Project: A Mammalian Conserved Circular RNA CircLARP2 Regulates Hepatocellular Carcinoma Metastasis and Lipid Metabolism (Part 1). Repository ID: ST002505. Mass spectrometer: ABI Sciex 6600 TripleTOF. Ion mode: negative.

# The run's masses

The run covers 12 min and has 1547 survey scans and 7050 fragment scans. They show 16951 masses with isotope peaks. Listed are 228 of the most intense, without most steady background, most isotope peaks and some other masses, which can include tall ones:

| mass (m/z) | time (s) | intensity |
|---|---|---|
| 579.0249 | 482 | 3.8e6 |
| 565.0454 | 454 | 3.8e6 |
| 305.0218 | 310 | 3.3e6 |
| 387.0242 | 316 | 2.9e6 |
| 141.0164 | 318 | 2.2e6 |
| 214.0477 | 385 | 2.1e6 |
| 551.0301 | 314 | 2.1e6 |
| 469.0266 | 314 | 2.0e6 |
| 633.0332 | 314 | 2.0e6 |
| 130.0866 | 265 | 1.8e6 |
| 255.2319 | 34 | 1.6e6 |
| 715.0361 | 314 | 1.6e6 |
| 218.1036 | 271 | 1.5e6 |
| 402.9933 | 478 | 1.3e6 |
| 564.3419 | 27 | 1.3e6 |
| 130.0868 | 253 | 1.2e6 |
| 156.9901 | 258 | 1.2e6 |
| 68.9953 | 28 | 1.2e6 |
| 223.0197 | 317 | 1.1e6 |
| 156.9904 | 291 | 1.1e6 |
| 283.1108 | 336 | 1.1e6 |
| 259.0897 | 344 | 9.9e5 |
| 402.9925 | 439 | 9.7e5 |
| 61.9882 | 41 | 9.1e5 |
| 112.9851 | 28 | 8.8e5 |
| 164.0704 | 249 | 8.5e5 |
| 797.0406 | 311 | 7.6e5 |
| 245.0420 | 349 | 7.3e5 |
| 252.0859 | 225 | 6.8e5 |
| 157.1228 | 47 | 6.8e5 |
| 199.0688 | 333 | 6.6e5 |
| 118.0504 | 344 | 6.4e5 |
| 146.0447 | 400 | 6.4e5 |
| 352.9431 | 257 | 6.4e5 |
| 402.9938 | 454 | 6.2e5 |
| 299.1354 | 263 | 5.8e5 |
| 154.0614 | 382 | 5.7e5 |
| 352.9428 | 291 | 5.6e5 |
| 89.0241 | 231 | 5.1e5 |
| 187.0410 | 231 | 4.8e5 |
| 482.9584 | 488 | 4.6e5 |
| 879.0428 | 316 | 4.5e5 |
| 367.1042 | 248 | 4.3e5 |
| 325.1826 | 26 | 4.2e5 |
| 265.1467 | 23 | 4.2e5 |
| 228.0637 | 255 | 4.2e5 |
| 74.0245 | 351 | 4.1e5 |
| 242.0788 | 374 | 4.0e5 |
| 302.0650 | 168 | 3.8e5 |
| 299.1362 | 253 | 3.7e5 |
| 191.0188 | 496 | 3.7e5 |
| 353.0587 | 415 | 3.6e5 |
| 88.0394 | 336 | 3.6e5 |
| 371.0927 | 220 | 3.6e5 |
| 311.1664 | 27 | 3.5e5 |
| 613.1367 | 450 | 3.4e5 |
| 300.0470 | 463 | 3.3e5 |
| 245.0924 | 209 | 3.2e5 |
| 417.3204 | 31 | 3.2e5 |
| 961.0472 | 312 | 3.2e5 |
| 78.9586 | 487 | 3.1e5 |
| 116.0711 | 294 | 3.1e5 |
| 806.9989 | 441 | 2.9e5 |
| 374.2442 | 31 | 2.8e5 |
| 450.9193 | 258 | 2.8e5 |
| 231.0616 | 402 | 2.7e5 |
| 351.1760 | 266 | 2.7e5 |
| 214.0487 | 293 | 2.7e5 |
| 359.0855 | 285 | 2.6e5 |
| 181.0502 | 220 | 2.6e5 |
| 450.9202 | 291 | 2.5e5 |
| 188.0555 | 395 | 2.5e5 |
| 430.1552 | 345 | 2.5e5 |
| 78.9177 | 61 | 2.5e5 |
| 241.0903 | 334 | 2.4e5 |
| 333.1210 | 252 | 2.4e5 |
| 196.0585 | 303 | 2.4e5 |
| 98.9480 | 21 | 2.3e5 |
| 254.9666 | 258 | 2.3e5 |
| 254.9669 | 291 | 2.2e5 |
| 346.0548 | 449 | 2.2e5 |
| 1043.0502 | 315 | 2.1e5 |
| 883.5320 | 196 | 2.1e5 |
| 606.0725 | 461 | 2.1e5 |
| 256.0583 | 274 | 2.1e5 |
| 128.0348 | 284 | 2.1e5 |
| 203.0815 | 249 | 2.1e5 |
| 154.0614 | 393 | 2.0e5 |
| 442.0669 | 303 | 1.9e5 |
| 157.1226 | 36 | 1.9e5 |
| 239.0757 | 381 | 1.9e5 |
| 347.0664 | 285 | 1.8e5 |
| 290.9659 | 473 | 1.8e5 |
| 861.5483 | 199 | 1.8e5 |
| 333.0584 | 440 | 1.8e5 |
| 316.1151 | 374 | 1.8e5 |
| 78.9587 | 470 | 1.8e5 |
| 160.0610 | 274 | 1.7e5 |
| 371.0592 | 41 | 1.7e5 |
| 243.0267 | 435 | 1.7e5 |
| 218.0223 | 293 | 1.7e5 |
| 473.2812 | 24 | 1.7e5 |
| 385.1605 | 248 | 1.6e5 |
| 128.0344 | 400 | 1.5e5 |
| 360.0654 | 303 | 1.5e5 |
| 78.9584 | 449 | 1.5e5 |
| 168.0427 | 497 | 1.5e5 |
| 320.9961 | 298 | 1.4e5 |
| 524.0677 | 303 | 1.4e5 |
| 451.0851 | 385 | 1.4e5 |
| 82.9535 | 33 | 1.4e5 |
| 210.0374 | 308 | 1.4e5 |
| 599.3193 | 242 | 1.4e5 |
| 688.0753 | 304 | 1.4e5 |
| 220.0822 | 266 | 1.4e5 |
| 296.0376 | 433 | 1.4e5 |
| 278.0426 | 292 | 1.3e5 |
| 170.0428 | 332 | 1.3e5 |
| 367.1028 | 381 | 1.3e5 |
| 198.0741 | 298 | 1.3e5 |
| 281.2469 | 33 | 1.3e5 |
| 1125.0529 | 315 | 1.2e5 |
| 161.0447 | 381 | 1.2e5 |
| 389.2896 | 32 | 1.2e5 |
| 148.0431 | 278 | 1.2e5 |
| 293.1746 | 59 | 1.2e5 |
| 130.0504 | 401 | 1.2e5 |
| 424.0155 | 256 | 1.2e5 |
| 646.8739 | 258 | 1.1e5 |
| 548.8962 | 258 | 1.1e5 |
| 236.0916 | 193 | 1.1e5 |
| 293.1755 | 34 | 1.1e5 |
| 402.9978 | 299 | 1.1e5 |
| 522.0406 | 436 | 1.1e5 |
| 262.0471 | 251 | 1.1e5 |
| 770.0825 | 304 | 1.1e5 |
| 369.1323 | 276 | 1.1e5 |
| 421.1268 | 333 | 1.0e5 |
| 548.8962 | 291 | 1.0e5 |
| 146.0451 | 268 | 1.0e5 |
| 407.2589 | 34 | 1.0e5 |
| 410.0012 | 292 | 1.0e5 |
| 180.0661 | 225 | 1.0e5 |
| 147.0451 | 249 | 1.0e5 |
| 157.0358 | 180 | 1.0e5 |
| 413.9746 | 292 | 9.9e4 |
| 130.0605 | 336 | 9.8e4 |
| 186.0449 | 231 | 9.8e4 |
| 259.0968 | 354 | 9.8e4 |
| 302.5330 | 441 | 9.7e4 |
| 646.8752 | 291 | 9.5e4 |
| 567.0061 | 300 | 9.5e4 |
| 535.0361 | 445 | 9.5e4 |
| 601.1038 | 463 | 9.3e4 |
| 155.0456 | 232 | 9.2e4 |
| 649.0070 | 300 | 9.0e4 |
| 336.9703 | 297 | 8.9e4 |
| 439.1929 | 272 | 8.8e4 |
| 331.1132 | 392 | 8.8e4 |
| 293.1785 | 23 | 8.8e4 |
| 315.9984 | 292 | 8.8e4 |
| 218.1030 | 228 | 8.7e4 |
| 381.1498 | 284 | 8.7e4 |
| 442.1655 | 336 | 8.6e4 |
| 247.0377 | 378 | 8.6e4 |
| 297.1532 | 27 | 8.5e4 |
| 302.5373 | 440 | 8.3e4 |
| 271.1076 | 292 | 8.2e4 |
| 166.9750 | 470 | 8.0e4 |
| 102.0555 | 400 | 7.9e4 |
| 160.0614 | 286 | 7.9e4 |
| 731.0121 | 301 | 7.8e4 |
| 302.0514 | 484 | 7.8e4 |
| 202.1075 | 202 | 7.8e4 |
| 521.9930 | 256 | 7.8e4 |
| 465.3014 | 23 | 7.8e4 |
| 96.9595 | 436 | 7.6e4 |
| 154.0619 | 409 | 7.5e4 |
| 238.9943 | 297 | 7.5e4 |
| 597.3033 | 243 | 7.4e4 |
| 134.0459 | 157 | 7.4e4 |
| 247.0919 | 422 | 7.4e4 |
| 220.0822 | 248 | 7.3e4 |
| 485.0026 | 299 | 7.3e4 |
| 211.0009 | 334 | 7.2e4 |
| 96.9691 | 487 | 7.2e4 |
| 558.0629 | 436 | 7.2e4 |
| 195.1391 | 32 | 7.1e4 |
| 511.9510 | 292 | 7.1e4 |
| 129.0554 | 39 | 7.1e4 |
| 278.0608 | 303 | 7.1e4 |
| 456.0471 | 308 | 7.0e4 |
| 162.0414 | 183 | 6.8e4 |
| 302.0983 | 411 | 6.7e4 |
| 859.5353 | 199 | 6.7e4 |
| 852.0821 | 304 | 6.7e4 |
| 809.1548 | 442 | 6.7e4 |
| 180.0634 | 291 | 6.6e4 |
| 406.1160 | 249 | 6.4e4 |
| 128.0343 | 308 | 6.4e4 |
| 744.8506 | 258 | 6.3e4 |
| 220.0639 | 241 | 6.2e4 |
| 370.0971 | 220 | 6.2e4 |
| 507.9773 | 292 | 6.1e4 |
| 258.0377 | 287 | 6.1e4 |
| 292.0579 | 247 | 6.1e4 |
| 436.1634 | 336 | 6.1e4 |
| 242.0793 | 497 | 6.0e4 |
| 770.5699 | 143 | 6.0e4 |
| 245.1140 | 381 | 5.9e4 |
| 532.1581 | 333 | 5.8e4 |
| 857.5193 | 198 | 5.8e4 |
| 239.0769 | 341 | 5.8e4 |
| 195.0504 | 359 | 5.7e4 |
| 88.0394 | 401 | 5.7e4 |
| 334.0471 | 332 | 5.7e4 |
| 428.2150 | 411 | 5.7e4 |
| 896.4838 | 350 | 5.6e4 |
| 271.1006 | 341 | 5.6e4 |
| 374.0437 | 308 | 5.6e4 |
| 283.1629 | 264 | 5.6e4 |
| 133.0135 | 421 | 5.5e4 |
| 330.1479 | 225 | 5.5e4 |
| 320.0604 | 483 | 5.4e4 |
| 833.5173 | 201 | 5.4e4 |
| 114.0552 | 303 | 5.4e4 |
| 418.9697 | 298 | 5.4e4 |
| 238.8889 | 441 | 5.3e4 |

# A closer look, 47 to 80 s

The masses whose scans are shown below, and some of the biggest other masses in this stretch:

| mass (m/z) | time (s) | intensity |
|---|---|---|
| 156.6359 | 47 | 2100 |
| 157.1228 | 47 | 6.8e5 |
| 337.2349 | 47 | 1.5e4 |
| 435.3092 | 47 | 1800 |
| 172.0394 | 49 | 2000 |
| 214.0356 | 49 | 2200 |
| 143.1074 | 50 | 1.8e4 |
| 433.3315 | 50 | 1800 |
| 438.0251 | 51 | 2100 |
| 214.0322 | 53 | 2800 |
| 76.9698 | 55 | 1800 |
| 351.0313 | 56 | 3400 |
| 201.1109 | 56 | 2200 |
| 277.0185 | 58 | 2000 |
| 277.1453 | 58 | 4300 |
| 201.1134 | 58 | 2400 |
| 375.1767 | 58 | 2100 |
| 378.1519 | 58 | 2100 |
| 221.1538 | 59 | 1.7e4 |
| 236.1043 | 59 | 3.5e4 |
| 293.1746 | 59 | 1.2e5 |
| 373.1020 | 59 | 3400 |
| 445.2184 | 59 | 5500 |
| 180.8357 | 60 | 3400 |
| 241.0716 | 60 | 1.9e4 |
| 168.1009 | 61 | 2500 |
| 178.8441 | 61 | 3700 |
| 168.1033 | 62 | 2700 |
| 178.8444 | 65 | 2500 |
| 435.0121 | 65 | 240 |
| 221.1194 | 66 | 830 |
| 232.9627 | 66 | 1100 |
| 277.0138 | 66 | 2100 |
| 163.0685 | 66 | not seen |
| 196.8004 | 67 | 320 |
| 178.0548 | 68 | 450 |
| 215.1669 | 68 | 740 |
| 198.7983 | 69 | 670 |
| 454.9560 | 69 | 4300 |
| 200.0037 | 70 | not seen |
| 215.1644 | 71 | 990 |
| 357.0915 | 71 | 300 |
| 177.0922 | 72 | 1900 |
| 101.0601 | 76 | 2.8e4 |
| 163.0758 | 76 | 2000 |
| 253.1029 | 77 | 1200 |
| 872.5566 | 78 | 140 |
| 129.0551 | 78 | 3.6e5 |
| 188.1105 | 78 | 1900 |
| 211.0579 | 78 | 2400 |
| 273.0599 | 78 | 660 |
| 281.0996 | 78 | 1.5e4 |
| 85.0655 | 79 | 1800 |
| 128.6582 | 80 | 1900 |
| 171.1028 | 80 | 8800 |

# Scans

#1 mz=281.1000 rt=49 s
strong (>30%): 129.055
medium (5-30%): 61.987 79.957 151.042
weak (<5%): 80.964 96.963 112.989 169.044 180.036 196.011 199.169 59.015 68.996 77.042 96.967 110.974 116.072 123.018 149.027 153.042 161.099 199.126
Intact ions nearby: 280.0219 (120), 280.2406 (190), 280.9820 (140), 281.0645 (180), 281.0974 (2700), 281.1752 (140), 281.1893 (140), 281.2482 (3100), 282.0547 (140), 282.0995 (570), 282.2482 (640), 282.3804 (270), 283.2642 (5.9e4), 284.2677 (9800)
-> Formula candidates: C10H21N2O3S2-, score 0.22. The spectrum may be mixed.

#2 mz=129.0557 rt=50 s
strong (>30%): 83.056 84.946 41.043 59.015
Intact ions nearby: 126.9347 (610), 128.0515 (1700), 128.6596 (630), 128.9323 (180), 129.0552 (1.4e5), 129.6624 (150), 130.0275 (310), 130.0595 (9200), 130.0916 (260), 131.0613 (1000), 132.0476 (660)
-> Tentative composition C6H9O3-. Some main peaks are unassigned, so the spectrum may be mixed.

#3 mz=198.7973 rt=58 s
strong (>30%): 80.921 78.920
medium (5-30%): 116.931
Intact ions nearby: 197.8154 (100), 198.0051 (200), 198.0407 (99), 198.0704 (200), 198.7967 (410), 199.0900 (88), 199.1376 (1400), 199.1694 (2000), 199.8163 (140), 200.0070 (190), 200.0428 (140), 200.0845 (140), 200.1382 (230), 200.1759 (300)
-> Reads as inorganic or metal-containing ion. This scan alone may not settle the call. Estimated probability 0.78. The spectrum may be mixed.

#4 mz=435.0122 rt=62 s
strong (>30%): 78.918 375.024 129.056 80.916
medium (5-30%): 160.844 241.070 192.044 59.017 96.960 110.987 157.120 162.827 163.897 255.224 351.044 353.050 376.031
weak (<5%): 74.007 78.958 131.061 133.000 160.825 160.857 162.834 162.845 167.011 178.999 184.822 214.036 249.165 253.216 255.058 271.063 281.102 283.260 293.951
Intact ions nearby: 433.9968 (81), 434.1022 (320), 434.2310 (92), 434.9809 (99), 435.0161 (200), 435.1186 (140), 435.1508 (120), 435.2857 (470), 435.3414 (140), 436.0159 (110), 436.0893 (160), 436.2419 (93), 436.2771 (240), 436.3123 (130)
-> No annotation. The spectrum may be mixed.

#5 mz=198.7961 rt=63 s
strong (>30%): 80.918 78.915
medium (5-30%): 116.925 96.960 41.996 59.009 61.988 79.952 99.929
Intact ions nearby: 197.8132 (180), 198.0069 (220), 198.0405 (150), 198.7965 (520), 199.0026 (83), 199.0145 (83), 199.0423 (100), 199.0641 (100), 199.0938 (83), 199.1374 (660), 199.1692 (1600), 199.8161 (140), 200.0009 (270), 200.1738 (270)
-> Reads as inorganic or metal-containing ion. Estimated probability 0.80. The spectrum may be mixed.

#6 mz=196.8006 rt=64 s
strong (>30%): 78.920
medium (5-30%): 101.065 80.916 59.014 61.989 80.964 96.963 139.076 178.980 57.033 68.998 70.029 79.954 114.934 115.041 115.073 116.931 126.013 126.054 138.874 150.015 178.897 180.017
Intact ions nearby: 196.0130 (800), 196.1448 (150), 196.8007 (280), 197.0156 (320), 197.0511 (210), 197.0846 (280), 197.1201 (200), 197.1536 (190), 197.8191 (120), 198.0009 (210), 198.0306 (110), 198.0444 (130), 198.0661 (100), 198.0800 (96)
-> Unassigned. The spectrum may be mixed.

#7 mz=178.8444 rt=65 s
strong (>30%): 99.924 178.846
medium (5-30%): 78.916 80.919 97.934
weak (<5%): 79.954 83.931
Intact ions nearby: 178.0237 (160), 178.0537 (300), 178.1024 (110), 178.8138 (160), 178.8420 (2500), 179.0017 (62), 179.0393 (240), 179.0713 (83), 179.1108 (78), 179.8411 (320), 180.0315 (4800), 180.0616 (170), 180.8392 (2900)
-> Reads as inorganic or metal-containing ion. Estimated probability 0.80.

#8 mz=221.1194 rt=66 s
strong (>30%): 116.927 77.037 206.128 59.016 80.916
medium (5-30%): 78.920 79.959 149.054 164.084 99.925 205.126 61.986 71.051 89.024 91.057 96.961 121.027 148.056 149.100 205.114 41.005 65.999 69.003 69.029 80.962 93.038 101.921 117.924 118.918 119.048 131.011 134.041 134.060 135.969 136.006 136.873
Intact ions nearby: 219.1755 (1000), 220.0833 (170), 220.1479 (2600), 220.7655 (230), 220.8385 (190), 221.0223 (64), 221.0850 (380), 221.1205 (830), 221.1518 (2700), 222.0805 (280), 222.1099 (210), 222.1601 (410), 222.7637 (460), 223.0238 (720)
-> Low-mass fragments fit 89.024 C3H5O3-, 71.051 C4H7O-, 41.005 C2HO-. The spectrum may be mixed.

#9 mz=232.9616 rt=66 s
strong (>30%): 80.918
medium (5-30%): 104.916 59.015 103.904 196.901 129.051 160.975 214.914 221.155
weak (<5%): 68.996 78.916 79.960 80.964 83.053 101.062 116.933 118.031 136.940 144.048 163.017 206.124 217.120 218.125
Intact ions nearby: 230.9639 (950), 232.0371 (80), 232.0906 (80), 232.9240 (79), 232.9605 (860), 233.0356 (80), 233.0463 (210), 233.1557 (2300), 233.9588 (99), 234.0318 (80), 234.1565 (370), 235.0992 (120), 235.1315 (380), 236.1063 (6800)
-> Reads as inorganic or metal-containing ion. This scan alone may not settle the call. Estimated probability 0.78. The spectrum may be mixed.

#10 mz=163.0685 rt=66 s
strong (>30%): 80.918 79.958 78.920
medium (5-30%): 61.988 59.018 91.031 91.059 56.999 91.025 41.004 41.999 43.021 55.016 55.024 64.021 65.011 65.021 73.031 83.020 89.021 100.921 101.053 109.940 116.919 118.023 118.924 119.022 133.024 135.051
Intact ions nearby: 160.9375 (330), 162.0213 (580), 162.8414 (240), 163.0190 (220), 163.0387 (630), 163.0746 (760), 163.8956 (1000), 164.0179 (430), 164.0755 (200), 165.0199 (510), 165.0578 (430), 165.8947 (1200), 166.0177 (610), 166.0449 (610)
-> No annotation.

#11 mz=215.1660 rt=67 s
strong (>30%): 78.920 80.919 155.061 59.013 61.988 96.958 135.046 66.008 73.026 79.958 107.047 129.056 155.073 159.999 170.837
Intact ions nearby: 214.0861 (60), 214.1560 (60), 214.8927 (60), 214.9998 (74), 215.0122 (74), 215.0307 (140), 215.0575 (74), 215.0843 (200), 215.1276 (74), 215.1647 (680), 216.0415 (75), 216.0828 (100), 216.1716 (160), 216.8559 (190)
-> Tentative composition C12H23O3-. This scan alone may not settle the call. Some main peaks are unassigned, so the spectrum may be mixed. The spectrum may be mixed.

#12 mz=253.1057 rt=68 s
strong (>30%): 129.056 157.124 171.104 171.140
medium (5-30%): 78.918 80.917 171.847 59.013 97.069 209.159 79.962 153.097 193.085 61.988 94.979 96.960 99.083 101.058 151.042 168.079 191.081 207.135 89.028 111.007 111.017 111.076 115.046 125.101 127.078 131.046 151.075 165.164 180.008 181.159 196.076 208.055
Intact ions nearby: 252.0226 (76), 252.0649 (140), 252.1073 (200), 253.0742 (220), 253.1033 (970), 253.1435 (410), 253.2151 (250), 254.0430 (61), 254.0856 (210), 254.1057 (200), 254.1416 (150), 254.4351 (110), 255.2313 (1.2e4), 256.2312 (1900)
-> Low-mass fragments fit 99.083 C6H11O-, 59.013 C2H3O2-. Formula candidates: C13H17O5-, score 0.23. The spectrum may be mixed.

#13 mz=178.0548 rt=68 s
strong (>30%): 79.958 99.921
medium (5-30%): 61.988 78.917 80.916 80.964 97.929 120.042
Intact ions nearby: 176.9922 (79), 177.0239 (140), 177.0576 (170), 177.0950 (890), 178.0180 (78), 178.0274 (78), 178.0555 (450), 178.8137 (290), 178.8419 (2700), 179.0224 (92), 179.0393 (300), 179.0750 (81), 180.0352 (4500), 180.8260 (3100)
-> Tentative composition C6H12NO3S-. Estimated probability 0.75.

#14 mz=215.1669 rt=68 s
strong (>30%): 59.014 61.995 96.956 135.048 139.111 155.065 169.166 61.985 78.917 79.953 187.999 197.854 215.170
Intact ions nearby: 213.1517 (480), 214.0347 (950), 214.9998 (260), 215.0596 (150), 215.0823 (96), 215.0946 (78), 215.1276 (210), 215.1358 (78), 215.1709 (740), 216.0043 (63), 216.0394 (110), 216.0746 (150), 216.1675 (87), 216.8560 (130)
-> Tentative composition C12H23O3-. This scan alone may not settle the call. Some main peaks are unassigned, so the spectrum may be mixed.

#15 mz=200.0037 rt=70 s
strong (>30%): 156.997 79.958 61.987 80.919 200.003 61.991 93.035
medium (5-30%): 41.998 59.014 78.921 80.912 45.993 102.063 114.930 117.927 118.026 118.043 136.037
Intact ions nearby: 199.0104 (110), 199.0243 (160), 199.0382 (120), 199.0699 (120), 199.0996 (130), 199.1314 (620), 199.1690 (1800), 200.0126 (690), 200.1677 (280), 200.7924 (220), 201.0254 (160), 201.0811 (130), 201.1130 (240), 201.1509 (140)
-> Tentative composition C7H6NO4S-. Estimated probability 0.86.
Peak assignments:
200.003 = C7H6NO4S- (precursor)
156.997 = C6H5O3S- loss of HNCO
93.035 = C6H5O- loss of CHNO3S
59.014 = C2H3O2- loss of C5H3NO2S
41.998 = CNO- loss of C6H6O3S

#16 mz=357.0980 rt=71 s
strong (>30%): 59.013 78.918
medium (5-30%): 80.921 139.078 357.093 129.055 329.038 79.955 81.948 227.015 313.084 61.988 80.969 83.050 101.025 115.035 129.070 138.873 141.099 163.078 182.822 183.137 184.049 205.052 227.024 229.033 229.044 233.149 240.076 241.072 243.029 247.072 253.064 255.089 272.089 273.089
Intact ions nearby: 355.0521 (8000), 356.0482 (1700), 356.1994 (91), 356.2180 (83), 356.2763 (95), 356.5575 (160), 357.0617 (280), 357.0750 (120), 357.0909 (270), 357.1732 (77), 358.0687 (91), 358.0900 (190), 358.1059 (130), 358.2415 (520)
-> Tentative composition C19H17O7-.

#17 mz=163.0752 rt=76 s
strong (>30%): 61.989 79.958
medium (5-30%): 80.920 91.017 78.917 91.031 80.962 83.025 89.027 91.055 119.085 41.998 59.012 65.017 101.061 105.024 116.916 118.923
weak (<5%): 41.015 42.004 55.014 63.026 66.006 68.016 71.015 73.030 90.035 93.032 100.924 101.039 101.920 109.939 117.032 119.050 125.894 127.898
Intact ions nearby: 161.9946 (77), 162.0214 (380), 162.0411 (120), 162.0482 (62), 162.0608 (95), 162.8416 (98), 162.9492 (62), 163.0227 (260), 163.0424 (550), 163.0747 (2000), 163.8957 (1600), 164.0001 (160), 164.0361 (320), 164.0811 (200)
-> Losses from the precursor: CO2 to 119.085.

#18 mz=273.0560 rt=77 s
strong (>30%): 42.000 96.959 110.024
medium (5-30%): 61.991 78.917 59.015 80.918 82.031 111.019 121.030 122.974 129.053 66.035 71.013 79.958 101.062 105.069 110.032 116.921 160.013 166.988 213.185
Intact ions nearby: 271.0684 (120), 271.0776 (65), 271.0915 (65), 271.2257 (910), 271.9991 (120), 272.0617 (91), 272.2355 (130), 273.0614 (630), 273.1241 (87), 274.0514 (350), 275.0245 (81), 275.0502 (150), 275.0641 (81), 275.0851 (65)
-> Low-mass fragments fit 111.019 C4H3N2O2-, 101.062 C5H9O2-, 82.031 C4H4NO-, 71.013 C3H3O2-.

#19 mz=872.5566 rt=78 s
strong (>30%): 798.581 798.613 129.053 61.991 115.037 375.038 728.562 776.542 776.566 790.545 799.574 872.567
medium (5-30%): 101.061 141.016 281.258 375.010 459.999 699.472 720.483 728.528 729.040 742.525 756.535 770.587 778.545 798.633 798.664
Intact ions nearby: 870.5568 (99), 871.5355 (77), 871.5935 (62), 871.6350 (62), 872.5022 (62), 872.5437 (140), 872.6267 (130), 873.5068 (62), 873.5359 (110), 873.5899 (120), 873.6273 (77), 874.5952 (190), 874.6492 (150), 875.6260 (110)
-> Tentative composition C44H82F3NO10P-. Another ion of the same compound would help confirm this.

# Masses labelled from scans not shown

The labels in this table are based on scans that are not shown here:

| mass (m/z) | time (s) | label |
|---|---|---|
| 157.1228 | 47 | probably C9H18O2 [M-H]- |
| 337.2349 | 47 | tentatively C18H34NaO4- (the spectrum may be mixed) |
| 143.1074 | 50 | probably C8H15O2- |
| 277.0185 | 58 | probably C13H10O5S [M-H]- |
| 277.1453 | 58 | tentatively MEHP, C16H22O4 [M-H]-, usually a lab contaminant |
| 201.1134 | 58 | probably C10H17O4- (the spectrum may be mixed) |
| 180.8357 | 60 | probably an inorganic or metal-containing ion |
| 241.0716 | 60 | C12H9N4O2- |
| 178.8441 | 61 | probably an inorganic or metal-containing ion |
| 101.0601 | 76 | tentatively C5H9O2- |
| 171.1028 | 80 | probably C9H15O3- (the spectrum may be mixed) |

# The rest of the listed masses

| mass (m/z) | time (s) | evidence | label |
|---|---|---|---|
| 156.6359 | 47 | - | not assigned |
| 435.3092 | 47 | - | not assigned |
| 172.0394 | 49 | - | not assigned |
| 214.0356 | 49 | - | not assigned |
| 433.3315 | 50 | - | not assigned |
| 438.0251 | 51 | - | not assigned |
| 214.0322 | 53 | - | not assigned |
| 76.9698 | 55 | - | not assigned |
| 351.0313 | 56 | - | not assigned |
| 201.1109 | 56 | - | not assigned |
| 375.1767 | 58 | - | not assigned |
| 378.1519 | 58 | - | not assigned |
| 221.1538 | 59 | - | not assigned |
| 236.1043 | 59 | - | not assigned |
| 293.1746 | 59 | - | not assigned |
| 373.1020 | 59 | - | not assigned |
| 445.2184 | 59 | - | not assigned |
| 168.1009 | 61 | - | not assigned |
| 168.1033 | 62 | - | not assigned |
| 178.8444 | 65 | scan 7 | probably an inorganic or metal-containing ion |
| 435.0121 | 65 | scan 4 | not assigned |
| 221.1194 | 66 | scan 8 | not assigned |
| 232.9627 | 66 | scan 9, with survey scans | probably an isotope peak of 230.9627 |
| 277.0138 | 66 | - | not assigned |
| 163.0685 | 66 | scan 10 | not assigned |
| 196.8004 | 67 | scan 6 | not assigned |
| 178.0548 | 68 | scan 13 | tentatively C6H12NO3S- |
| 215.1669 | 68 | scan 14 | tentatively C12H23O3- (the spectrum may be mixed) |
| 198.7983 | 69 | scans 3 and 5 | probably an inorganic or metal-containing ion |
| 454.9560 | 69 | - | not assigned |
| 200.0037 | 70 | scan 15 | tentatively C7H6NO4S- (not in the survey scan, so doubtful) |
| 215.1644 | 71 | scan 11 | tentatively C12H23O3- (the spectrum may be mixed) |
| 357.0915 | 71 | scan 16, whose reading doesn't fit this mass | not assigned |
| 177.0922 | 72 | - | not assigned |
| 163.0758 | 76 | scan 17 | not assigned |
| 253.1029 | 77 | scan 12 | not assigned |
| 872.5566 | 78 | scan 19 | tentatively C44H82F3NO10P- |
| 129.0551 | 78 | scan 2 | tentatively C6H9O3- (the spectrum may be mixed), which with 211.0579 and 281.0996 fits [M-H]- of C6H10O3 |
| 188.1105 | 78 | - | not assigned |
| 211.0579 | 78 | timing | probably [M-H+CH3COONa]- of the molecule that gives 129.0551 (tentatively C6H10O3) |
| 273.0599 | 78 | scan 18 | not assigned |
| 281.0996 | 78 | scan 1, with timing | probably [2M+Na-2H]- of the molecule that gives 129.0551 (tentatively C6H10O3) |
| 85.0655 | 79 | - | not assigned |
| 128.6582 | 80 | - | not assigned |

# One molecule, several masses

- At 78 s, 3 masses probably come from one molecule, C6H10O3: 129.0551 [M-H]-, 211.0579 [M-H+CH3COONa]- and 281.0996 [2M+Na-2H]-.